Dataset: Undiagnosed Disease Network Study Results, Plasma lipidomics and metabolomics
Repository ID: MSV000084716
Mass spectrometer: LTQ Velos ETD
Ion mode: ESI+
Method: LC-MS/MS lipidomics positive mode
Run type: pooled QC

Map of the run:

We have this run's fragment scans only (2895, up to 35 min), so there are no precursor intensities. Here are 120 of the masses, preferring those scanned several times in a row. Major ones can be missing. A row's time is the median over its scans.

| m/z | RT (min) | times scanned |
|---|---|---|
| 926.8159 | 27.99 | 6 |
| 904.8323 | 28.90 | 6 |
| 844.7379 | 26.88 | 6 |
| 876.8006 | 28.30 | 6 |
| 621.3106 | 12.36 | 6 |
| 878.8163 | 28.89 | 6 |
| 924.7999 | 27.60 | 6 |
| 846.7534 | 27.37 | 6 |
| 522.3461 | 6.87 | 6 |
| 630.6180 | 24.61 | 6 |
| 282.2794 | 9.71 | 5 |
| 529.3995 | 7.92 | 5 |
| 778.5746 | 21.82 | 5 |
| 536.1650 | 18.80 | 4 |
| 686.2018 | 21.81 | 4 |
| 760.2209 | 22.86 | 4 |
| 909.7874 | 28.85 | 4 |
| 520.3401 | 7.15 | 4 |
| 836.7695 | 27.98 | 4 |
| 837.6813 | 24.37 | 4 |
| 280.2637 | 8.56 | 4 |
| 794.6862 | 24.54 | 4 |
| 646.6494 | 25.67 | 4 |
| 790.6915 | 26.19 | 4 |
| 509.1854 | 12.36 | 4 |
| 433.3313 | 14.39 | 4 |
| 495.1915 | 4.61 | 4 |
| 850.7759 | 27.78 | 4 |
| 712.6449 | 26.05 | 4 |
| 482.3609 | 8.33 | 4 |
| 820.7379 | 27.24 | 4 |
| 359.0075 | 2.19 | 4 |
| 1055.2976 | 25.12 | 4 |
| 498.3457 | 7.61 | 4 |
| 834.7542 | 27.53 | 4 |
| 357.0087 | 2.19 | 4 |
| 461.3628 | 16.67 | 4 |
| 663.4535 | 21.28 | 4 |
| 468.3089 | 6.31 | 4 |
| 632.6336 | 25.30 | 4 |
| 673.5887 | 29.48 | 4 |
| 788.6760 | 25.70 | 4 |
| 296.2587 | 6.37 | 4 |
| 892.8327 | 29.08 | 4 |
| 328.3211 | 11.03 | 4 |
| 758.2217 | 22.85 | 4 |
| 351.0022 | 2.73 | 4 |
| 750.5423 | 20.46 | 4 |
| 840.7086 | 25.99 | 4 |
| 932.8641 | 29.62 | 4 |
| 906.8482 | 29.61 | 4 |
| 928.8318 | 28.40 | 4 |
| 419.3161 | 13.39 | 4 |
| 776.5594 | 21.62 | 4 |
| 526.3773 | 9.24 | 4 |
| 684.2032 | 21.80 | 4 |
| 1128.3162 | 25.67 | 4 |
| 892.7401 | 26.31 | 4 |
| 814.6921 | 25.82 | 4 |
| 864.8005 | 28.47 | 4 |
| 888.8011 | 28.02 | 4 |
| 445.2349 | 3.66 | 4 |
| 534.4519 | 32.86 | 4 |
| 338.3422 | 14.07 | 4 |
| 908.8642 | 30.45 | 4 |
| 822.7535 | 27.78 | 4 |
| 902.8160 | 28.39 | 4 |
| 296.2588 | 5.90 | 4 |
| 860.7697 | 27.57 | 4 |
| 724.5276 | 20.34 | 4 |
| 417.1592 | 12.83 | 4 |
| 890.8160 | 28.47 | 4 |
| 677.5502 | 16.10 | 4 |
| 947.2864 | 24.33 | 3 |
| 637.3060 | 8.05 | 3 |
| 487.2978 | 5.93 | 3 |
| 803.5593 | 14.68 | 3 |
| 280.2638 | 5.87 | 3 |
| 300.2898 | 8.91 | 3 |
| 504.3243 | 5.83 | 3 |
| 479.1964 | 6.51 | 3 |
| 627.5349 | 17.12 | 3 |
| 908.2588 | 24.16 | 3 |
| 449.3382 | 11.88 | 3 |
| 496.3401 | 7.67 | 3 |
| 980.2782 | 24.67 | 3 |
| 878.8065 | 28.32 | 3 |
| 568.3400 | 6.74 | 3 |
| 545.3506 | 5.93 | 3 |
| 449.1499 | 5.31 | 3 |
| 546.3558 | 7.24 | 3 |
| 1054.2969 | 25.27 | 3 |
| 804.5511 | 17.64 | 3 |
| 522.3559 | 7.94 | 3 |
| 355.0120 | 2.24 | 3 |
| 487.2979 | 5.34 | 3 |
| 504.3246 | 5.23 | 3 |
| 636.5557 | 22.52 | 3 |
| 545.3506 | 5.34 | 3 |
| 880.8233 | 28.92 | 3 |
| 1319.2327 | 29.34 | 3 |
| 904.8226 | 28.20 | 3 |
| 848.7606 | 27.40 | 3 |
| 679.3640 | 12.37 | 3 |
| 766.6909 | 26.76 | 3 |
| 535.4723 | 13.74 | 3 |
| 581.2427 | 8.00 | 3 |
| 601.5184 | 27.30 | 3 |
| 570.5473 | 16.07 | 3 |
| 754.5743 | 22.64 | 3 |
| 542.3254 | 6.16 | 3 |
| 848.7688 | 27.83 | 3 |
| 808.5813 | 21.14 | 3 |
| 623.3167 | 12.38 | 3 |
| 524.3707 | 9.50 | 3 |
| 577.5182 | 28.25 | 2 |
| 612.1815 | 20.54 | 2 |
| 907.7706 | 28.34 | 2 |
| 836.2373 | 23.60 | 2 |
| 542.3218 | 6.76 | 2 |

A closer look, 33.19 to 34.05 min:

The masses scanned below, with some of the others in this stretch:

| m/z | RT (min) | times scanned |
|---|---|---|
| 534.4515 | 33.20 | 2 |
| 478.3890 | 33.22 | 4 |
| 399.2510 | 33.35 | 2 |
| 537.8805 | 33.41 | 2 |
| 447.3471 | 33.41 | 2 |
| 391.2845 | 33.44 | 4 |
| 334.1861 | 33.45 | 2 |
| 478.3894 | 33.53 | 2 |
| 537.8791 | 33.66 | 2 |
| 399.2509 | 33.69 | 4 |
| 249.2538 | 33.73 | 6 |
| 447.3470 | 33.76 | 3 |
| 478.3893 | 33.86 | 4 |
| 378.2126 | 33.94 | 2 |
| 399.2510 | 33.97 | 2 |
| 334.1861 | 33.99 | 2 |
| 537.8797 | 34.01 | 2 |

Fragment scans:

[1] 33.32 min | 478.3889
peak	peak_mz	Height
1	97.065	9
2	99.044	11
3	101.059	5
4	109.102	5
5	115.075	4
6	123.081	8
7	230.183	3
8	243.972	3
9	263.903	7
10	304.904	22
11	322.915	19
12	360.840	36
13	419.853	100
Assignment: Ion formula probably C29H52NO4+. This scan alone may not settle the call. Much of the strong signal is not assigned to this ion.

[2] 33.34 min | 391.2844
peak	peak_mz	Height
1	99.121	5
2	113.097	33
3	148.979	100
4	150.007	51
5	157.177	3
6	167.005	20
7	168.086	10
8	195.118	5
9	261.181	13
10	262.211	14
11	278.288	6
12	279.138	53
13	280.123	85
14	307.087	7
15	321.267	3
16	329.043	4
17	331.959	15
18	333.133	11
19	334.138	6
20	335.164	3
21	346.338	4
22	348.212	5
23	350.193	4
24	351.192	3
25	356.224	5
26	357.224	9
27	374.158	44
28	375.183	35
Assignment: Ion formula probably C24H39O4+. Much of the strong signal is not assigned to this ion.

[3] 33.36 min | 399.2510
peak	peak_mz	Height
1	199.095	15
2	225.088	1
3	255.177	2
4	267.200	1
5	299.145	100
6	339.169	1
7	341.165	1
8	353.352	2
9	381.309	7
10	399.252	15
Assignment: The ion is C18H40O7P+. This scan alone may not settle the call. Much of the strong signal is not assigned to this ion.

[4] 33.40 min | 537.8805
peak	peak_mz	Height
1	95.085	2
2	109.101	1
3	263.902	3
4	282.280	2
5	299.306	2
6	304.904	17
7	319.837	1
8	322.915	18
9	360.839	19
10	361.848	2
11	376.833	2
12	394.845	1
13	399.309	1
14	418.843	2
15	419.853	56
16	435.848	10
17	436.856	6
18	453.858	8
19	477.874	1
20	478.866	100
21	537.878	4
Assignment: Likely inorganic or metal-containing ion.

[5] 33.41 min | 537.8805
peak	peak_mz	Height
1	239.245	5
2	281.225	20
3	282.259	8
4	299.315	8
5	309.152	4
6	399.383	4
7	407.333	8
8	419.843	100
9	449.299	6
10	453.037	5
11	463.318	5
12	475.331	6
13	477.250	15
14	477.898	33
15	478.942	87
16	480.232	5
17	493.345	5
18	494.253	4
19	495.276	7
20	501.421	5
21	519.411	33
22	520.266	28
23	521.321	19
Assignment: Likely inorganic or metal-containing ion. This scan alone may not settle the call.

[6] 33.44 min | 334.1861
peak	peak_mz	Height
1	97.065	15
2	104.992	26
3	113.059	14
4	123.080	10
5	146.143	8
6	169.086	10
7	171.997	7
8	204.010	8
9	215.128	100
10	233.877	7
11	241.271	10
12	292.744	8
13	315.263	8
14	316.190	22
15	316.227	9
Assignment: Tentative formulas, best first: C15H28NO7+ 0.29. Low-mass fragments fit 97.065 C6H9O+.

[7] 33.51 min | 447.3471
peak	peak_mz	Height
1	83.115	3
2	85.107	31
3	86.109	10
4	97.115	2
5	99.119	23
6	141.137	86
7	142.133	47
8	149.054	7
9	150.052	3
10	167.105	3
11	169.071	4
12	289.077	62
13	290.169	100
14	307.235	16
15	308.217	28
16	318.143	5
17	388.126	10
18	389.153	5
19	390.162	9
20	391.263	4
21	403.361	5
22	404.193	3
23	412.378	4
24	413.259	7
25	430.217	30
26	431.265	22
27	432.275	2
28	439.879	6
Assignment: Ion formula probably C28H47O4+. This scan alone may not settle the call. Much of the strong signal is not assigned to this ion.

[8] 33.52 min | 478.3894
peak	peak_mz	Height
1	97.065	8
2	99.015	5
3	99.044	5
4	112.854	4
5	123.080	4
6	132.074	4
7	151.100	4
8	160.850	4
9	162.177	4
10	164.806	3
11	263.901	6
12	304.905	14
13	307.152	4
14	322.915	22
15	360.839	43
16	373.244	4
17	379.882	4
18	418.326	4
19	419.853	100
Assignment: Ion formula probably C29H52NO4+. This scan alone may not settle the call. Much of the strong signal is not assigned to this ion.

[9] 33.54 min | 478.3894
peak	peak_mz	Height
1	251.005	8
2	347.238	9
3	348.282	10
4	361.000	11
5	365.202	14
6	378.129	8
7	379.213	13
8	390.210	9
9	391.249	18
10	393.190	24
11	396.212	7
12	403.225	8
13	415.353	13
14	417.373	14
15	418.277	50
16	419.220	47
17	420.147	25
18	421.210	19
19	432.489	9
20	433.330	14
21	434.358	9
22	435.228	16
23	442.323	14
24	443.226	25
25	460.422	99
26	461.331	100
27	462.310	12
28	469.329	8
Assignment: Ion formula probably C29H52NO4+.

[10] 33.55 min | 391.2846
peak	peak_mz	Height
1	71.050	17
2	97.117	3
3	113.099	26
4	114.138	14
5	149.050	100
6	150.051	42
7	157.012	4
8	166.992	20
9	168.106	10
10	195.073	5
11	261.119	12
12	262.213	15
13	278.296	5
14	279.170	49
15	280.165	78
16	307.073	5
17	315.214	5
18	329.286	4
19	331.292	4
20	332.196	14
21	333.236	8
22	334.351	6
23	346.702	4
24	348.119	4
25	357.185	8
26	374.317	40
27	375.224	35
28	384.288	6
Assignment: Ion formula probably C24H39O4+. Much of the strong signal is not assigned to this ion.

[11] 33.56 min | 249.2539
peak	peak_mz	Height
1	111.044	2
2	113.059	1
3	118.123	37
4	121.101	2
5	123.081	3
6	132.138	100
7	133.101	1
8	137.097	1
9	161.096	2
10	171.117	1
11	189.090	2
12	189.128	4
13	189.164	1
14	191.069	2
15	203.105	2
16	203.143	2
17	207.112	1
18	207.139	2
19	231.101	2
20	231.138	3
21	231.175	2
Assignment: Low-mass fragments fit 132.138 C7H18NO+, 118.123 C6H16NO+.

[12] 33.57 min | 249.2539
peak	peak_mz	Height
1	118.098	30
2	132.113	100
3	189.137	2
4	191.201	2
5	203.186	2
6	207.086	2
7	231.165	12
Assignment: No annotation.

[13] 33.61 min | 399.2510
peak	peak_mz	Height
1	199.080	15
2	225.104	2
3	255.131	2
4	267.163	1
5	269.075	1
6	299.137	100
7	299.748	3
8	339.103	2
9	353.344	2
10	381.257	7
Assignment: The ion is C18H40O7P+. This scan alone may not settle the call. Much of the strong signal is not assigned to this ion.

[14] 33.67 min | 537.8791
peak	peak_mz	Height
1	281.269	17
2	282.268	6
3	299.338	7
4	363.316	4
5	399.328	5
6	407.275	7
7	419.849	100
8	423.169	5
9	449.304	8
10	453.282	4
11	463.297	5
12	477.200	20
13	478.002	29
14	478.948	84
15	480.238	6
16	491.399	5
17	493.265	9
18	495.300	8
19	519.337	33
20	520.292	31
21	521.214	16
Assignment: Likely inorganic or metal-containing ion. This scan alone may not settle the call.

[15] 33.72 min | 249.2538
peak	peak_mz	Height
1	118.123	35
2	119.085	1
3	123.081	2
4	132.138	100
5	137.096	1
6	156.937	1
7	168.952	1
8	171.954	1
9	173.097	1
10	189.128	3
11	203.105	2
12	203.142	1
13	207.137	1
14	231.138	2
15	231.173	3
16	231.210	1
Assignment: Low-mass fragments fit 132.138 C7H18NO+, 118.123 C6H16NO+.

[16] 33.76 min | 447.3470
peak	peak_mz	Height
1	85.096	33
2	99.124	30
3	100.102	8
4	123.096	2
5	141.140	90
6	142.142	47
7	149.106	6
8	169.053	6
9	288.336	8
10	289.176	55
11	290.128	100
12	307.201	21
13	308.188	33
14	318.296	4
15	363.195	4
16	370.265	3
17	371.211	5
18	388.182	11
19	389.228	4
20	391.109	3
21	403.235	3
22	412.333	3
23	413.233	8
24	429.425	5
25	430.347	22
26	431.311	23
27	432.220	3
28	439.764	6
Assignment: The ion is C28H47O4+. This scan alone may not settle the call. Much of the strong signal is not assigned to this ion.

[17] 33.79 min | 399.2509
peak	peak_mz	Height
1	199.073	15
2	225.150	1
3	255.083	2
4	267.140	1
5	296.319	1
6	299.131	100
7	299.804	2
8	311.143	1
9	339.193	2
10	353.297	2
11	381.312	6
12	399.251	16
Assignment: The ion is C18H40O7P+. This scan alone may not settle the call. Much of the strong signal is not assigned to this ion.

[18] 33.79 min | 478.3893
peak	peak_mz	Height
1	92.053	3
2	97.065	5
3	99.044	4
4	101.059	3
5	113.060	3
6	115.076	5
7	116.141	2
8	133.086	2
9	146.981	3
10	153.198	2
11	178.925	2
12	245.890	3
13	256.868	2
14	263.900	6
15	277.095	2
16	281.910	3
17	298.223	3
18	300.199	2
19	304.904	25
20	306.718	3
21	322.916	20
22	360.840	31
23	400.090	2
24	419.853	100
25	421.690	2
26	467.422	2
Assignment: Ion formula probably C29H52NO4+. This scan alone may not settle the call. Much of the strong signal is not assigned to this ion.

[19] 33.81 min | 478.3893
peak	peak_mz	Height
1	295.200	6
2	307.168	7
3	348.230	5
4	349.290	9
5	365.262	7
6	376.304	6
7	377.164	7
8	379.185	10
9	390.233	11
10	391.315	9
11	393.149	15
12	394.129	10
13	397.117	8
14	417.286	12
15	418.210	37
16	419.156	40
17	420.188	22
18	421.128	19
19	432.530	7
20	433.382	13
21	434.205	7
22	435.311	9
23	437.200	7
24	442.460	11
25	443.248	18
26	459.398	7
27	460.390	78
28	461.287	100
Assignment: Ion formula probably C29H52NO4+.

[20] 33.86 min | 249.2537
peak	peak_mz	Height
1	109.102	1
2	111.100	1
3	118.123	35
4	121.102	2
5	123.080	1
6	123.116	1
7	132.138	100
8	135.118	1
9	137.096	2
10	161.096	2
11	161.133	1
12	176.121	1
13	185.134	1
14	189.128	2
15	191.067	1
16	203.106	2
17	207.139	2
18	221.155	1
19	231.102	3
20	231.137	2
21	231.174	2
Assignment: Low-mass fragments fit 132.138 C7H18NO+, 118.123 C6H16NO+.

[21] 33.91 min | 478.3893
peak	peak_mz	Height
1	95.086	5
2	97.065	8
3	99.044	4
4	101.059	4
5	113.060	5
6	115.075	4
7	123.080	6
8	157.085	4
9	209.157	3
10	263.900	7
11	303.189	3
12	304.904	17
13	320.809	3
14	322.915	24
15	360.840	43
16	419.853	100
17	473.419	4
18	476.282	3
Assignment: Ion formula probably C29H52NO4+. This scan alone may not settle the call. Much of the strong signal is not assigned to this ion.

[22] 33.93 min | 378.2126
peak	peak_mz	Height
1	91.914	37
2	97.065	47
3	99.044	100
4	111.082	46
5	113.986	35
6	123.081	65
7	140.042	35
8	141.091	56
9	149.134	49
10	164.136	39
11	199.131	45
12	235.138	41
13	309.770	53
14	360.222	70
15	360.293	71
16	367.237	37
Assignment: Ion formula probably C17H32NO8+. This spectrum alone may not be enough to confirm it.

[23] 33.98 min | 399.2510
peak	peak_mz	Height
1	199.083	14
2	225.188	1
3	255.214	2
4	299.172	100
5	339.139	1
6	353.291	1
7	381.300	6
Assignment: The ion is C18H40O7P+. This scan alone may not settle the call. Much of the strong signal is not assigned to this ion.

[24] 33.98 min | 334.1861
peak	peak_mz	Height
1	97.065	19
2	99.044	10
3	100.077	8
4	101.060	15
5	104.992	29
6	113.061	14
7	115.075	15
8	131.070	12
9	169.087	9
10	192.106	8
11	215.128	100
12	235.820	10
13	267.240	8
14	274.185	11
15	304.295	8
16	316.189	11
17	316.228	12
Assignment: Ion formula probably C15H28NO7+. This spectrum alone may not be enough to confirm it.
Fragment ions:
- 215.128 C11H19O4+
- 131.070 C6H11O3+
- 115.075 C6H11O2+
- 113.061 C6H9O2+
- 101.060 C5H9O2+
- 99.044 C5H7O2+
- 97.065 C6H9O+

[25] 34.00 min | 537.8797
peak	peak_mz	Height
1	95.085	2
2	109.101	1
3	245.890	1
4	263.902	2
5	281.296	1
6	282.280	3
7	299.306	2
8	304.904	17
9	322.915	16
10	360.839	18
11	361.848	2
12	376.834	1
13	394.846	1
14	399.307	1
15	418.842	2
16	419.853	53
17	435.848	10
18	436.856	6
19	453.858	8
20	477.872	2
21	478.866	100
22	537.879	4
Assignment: Likely inorganic or metal-containing ion.

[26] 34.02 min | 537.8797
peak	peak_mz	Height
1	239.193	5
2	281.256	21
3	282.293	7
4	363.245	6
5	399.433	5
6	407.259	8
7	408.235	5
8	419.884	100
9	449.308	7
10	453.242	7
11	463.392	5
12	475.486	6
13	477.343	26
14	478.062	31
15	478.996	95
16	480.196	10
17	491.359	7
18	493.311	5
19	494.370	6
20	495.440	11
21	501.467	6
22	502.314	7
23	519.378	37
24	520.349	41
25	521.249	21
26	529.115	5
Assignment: Likely inorganic or metal-containing ion. This scan alone may not settle the call.

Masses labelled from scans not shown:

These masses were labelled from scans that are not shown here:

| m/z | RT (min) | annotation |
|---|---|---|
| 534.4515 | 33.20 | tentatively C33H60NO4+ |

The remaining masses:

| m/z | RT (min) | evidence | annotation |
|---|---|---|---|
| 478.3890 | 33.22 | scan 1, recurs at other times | tentatively C29H52NO4+ (the spectrum may be mixed) (perhaps background, or a peak's tail) |
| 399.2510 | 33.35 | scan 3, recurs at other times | probably C18H40O7P+ (the spectrum may be mixed) (perhaps background, or a peak's tail) |
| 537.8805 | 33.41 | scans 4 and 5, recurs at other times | probably an inorganic or metal-containing ion (perhaps background, or a peak's tail) |
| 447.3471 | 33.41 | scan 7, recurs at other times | tentatively C28H47O4+ (the spectrum may be mixed) (perhaps background, or a peak's tail) |
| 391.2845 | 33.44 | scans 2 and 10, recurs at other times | tentatively C24H39O4+ (the spectrum may be mixed) (perhaps background, or a peak's tail) |
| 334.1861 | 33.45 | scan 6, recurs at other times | unknown (perhaps background, or a peak's tail) |
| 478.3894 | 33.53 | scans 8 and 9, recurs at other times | tentatively C29H52NO4+ (the spectrum may be mixed) (perhaps background, or a peak's tail) |
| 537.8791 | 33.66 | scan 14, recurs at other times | probably an inorganic or metal-containing ion (perhaps background, or a peak's tail) |
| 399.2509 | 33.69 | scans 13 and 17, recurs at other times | probably C18H40O7P+ (the spectrum may be mixed) (perhaps background, or a peak's tail) |
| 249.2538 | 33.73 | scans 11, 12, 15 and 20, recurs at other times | unknown (perhaps background, or a peak's tail) |
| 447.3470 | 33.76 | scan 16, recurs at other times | probably C28H47O4+ (the spectrum may be mixed) (perhaps background, or a peak's tail) |
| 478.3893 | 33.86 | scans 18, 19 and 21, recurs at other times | tentatively C29H52NO4+ (the spectrum may be mixed) (perhaps background, or a peak's tail) |
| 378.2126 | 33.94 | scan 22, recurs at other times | tentatively C17H32NO8+ (perhaps background, or a peak's tail) |
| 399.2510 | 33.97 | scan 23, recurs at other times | probably C18H40O7P+ (the spectrum may be mixed) (perhaps background, or a peak's tail) |
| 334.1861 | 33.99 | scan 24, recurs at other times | tentatively C15H28NO7+ (perhaps background, or a peak's tail) |
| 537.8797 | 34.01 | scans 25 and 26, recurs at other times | probably an inorganic or metal-containing ion (perhaps background, or a peak's tail) |